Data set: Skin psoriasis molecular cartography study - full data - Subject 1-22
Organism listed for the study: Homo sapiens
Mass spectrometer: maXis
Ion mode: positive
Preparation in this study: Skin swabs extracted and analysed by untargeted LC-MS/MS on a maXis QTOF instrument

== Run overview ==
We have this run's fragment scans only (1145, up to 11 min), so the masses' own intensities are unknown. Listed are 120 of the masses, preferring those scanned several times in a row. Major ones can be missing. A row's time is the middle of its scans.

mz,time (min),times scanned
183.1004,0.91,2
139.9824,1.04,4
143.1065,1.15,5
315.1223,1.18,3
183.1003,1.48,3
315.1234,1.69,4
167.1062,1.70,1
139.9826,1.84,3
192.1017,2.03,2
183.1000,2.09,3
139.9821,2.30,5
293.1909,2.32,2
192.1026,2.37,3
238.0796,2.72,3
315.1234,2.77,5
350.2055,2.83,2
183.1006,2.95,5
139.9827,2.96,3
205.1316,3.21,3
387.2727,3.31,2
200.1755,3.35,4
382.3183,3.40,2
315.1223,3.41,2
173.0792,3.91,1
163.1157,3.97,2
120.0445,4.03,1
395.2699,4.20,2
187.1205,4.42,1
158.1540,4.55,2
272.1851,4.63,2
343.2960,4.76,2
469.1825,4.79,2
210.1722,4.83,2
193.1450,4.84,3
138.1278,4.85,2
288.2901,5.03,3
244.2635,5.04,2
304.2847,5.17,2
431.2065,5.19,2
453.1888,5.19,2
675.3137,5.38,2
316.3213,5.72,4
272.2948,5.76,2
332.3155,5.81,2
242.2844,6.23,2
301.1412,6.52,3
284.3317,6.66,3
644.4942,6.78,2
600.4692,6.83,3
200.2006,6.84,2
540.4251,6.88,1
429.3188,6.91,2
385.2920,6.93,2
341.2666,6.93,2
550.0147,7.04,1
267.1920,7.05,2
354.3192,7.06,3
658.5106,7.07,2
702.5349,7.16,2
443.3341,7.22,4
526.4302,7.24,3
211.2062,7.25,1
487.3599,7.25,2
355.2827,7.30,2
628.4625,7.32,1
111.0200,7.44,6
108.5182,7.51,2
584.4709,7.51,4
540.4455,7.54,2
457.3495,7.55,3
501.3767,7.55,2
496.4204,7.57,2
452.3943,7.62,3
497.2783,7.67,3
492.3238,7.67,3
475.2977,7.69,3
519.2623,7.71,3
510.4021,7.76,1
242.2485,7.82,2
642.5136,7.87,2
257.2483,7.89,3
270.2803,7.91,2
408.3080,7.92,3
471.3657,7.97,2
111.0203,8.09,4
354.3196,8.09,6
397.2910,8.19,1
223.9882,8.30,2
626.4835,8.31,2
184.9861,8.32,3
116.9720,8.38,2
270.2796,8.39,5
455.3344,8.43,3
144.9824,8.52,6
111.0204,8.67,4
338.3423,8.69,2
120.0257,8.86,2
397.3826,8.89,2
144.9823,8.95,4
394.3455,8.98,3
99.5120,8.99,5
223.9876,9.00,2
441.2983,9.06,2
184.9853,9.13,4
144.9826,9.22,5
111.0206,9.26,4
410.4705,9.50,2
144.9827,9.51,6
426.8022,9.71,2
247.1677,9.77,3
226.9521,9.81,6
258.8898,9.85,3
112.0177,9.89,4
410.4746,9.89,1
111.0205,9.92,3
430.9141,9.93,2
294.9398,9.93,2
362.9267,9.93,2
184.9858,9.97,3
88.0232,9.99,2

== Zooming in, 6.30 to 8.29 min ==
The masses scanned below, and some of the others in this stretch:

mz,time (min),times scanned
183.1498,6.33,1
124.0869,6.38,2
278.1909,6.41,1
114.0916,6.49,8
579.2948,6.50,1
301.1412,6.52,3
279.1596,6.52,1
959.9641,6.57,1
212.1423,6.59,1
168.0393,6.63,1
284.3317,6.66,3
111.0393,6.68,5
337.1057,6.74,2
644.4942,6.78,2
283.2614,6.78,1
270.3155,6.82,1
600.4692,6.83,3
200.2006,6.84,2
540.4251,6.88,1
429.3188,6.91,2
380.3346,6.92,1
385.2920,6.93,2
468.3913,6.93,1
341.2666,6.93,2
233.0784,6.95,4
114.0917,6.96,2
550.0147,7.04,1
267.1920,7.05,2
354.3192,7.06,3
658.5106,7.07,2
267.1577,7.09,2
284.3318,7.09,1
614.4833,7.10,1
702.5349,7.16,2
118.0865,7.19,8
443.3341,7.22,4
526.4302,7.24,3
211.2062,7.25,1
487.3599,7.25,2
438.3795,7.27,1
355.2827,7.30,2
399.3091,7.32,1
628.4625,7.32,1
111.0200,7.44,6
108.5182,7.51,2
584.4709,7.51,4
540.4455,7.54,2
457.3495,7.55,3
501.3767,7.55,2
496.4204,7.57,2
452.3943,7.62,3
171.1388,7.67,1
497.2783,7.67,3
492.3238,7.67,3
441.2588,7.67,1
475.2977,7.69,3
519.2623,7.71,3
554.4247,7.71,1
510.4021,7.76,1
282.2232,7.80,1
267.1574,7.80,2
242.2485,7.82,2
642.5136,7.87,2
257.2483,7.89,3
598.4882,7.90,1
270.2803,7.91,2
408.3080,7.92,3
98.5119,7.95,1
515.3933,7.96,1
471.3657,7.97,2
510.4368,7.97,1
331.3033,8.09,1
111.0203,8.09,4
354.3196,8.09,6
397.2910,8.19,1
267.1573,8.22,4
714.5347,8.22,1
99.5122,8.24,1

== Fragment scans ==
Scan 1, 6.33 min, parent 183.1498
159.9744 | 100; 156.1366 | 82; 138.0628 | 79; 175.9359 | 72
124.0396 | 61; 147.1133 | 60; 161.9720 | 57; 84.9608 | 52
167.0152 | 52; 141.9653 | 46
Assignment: Ion formula probably C10H19N2O+. A better scan would help confirm this. Some main peaks are unassigned, so the spectrum may be mixed.

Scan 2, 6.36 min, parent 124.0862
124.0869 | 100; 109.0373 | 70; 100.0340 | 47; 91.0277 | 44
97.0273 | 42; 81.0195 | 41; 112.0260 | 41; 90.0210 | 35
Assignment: Ion formula probably C6H10N3+. A better scan would help confirm this. Some main peaks are unassigned, so the spectrum may be mixed.

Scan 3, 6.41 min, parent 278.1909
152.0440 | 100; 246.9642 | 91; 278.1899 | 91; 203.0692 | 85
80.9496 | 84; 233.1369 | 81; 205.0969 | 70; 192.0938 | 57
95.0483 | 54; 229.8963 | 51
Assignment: Ion formula probably C20H24N+. A better scan would help confirm this. Some main peaks are unassigned, so the spectrum may be mixed.

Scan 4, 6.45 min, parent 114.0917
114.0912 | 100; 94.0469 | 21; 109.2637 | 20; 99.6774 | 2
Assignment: Ion formula probably C6H12NO+. A better scan would help confirm this.

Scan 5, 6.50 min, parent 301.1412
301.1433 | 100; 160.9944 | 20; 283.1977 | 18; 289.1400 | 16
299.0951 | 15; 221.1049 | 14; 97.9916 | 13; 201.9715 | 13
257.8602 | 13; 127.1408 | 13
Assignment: Ion formula probably C16H22NaO4+. A better scan would help confirm this. Some main peaks are unassigned, so the spectrum may be mixed.

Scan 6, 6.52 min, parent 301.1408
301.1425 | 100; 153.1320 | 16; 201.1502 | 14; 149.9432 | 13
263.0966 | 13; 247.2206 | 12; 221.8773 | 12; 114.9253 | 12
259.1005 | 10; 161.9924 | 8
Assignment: Ion formula probably C16H22NaO4+. A better scan would help confirm this.

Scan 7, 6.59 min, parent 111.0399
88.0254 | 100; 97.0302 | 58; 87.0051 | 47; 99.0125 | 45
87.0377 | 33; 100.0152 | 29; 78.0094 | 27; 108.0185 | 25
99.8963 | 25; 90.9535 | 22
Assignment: No formula scored well. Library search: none.

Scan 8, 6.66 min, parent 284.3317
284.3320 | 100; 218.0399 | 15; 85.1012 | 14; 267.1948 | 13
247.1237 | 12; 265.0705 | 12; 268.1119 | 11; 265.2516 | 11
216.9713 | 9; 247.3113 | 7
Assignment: Ion formula probably C19H42N+. A better scan would help confirm this.

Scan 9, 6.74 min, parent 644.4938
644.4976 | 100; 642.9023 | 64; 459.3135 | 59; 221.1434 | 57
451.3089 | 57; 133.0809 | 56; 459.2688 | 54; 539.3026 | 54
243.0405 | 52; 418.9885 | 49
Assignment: Ion formula probably C32H70NO11+. A better scan would help confirm this. Some main peaks are unassigned, so the spectrum may be mixed.

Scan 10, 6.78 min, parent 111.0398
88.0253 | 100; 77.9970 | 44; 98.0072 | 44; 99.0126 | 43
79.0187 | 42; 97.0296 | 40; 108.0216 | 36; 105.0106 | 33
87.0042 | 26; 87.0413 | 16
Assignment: No formula scored well. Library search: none.

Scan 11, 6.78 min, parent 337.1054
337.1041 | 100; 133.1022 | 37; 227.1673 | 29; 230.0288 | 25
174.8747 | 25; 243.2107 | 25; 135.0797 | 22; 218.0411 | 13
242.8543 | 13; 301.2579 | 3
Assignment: Ion formula probably C18H18NaO5+. This ion alone may not settle the call.

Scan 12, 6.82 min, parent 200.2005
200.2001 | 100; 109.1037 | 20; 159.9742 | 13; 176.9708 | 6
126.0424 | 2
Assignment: Ion formula probably C12H26NO+.

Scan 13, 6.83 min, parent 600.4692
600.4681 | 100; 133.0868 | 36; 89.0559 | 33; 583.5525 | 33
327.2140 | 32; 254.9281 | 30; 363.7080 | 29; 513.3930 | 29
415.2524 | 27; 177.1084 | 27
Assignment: Composition C30H66NO10+; not identified further. Some main peaks are unassigned, so the spectrum may be mixed.

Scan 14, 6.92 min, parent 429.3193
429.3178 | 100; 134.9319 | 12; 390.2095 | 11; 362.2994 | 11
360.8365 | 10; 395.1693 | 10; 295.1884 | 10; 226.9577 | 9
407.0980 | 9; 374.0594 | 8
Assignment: Ion formula probably C22H46NaO6+. This ion alone may not settle the call.

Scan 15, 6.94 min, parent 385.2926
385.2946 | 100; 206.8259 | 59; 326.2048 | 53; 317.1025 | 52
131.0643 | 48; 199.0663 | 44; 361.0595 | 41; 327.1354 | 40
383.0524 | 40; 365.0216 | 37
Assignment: Ion formula probably C20H42NaO5+. This ion alone may not settle the call. Some main peaks are unassigned, so the spectrum may be mixed.

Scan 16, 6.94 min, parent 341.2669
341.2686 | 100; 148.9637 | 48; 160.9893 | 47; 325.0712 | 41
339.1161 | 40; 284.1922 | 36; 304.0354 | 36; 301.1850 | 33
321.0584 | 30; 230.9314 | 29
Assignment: Composition C18H38NaO4+; not identified further. This ion alone may not settle the call. Some main peaks are unassigned, so the spectrum may be mixed.

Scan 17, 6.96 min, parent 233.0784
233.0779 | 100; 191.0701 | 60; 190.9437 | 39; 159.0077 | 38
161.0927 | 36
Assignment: Ion formula probably C11H14NaO4+. Confidence 0.85.
Fragment ions: 233.0779: C11H14NaO4+ (precursor); 191.0701: C11H11O3+; 161.0927: C9H14NaO+ (loss of C2O3)

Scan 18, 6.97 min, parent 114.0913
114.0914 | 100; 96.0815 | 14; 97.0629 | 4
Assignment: Ion formula probably C6H12NO+. A better scan would help confirm this. Confidence 0.82.
Fragment ions: 114.0914: C6H12NO+ (precursor); 96.0815: C6H10N+ (loss of H2O)

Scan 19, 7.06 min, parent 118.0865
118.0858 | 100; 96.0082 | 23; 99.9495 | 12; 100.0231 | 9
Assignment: Ion formula probably C5H12NO2+.

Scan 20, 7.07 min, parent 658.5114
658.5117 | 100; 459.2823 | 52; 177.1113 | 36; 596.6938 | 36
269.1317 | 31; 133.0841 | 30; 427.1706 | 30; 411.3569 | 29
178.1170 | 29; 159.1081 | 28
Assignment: Ion formula probably C33H72NO11+. Some main peaks are unassigned, so the spectrum may be mixed.

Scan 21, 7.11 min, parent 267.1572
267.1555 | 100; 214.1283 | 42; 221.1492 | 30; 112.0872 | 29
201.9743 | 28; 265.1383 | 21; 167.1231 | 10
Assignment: No formula scored well. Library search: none.

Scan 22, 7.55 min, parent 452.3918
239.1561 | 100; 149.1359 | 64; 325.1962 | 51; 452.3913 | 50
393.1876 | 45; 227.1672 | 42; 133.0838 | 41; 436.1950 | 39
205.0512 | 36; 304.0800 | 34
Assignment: Ion formula probably C24H54NO6+. A better scan would help confirm this. Some main peaks are unassigned, so the spectrum may be mixed.

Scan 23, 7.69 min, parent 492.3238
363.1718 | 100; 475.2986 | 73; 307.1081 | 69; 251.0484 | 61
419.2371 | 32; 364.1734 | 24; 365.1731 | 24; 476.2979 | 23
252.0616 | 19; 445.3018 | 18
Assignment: Ion formula probably C28H47NO4P+. This ion alone may not settle the call.

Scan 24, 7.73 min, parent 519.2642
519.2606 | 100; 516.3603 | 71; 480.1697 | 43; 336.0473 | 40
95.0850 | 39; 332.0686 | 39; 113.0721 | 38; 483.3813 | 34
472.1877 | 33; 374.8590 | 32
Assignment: By mass alone: 113.0721 C5H9N2O+, 95.0850 C7H11+. No formula scored well. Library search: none.

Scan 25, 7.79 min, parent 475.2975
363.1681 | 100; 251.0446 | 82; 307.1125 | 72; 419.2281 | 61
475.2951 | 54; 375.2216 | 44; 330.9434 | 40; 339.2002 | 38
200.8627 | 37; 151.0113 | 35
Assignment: Ion formula probably C28H44O4P+. Some main peaks are unassigned, so the spectrum may be mixed.

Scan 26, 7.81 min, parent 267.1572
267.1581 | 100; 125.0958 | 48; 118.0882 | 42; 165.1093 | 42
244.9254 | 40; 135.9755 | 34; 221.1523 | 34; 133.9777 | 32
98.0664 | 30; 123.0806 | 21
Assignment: Ion formula probably C15H23O4+. A better scan would help confirm this.

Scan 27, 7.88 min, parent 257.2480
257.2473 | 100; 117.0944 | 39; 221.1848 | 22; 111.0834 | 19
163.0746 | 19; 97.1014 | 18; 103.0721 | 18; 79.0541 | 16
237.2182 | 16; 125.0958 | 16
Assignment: Ion formula probably C16H33O2+. Some main peaks are unassigned, so the spectrum may be mixed.

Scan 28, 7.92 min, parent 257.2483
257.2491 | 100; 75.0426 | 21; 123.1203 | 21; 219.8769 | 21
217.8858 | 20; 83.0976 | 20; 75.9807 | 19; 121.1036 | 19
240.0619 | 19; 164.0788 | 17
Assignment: Ion formula probably C16H33O2+. Some main peaks are unassigned, so the spectrum may be mixed.

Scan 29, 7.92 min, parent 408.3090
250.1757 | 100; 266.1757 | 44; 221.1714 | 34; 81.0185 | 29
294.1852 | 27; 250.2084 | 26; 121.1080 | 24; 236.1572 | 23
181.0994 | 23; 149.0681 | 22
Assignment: No formula scored well. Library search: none.

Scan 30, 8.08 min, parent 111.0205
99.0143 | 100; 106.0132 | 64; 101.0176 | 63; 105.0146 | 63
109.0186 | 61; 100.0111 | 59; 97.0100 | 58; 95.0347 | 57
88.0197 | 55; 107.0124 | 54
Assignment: Ion formula probably C2H8O3P+. Some main peaks are unassigned, so the spectrum may be mixed.

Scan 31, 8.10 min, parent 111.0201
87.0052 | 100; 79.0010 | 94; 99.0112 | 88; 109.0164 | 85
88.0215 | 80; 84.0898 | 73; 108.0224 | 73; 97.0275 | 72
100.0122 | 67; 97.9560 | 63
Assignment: Ion formula probably C2H8O3P+. A better scan would help confirm this. Some main peaks are unassigned, so the spectrum may be mixed.

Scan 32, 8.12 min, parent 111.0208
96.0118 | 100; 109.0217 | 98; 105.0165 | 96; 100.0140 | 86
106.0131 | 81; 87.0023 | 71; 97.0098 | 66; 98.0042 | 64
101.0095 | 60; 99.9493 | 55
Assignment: Ion formula probably C2H8O3P+. A better scan would help confirm this. Some main peaks are unassigned, so the spectrum may be mixed.

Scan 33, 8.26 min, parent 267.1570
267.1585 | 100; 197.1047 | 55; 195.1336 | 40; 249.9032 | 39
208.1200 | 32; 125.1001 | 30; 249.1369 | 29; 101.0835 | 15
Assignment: Ion formula probably C15H23O4+. A better scan would help confirm this. Some main peaks are unassigned, so the spectrum may be mixed.

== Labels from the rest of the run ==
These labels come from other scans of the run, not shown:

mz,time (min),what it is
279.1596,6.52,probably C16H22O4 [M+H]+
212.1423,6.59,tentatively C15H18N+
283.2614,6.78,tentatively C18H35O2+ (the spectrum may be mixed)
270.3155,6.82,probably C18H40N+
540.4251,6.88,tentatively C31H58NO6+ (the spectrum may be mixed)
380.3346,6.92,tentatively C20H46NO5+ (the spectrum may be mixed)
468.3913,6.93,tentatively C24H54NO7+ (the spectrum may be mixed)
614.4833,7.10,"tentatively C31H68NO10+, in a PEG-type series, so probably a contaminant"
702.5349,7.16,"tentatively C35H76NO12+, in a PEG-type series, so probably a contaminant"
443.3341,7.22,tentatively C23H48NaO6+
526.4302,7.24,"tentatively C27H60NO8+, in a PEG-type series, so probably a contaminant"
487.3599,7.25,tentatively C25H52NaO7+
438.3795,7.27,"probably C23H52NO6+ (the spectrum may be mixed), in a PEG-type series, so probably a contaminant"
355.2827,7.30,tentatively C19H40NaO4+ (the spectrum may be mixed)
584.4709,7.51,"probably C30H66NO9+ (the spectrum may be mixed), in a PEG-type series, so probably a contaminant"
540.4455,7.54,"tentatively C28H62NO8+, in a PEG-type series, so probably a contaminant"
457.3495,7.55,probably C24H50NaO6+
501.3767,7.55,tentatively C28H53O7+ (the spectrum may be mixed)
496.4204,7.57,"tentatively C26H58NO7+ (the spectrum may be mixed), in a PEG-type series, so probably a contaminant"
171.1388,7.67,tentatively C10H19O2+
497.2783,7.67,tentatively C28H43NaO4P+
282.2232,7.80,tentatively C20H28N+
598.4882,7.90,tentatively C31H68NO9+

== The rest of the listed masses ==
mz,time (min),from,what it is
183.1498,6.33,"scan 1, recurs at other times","tentatively C10H19N2O+ (the spectrum may be mixed) (perhaps background, or a peak's tail)"
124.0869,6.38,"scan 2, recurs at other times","tentatively C6H10N3+ (the spectrum may be mixed) (perhaps background, or a peak's tail)"
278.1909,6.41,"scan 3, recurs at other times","tentatively C20H24N+ (the spectrum may be mixed) (perhaps background, or a peak's tail)"
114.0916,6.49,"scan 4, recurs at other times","tentatively C6H12NO+ (perhaps background, or a peak's tail)"
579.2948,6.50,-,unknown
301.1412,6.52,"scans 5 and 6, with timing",probably [M+Na]+ of the molecule that gives 279.1596 (C16H22O4)
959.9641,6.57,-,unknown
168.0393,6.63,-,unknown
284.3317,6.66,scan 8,tentatively C19H42N+
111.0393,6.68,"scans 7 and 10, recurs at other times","unknown (perhaps background, or a peak's tail)"
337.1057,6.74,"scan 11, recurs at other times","tentatively C18H18NaO5+ (perhaps background, or a peak's tail)"
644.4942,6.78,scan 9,tentatively C32H70NO11+ (the spectrum may be mixed)
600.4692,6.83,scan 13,probably C30H66NO10+ (the spectrum may be mixed)
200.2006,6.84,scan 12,tentatively C12H26NO+
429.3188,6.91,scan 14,tentatively C22H46NaO6+
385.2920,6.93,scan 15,tentatively C20H42NaO5+ (the spectrum may be mixed)
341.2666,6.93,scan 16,probably C18H38NaO4+ (the spectrum may be mixed)
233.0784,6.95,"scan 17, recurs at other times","tentatively C11H14NaO4+ (perhaps background, or a peak's tail)"
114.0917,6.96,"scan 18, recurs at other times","tentatively C6H12NO+ (perhaps background, or a peak's tail)"
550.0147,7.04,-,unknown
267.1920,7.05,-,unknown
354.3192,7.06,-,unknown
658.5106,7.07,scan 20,"tentatively C33H72NO11+ (the spectrum may be mixed), in a PEG-type series, so probably a contaminant"
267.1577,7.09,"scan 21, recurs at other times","unknown (perhaps background, or a peak's tail)"
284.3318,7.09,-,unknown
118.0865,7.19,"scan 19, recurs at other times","tentatively C5H12NO2+ (perhaps background, or a peak's tail)"
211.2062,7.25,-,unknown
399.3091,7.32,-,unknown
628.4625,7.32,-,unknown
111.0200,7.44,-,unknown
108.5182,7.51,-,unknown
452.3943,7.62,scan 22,"tentatively C24H54NO6+ (the spectrum may be mixed), in a PEG-type series, so probably a contaminant"
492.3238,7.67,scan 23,tentatively C28H47NO4P+
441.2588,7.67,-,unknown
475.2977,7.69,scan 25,tentatively C28H44O4P+ (the spectrum may be mixed)
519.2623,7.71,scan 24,unknown
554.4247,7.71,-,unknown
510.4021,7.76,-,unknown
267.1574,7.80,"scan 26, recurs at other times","tentatively C15H23O4+ (perhaps background, or a peak's tail)"
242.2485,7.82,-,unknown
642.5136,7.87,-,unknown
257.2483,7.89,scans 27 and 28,tentatively C16H33O2+ (the spectrum may be mixed)
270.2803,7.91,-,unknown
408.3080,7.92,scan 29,unknown
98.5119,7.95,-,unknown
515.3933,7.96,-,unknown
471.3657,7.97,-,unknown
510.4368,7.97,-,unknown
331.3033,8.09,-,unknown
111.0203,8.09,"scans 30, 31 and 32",tentatively C2H8O3P+ (the spectrum may be mixed)
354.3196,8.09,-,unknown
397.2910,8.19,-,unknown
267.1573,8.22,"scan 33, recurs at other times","tentatively C15H23O4+ (the spectrum may be mixed) (perhaps background, or a peak's tail)"
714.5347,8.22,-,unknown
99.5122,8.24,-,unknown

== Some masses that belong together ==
- At 6.52 min, 2 masses probably come from one molecule, C16H22O4: 279.1596 [M+H]+ and 301.1412 [M+Na]+.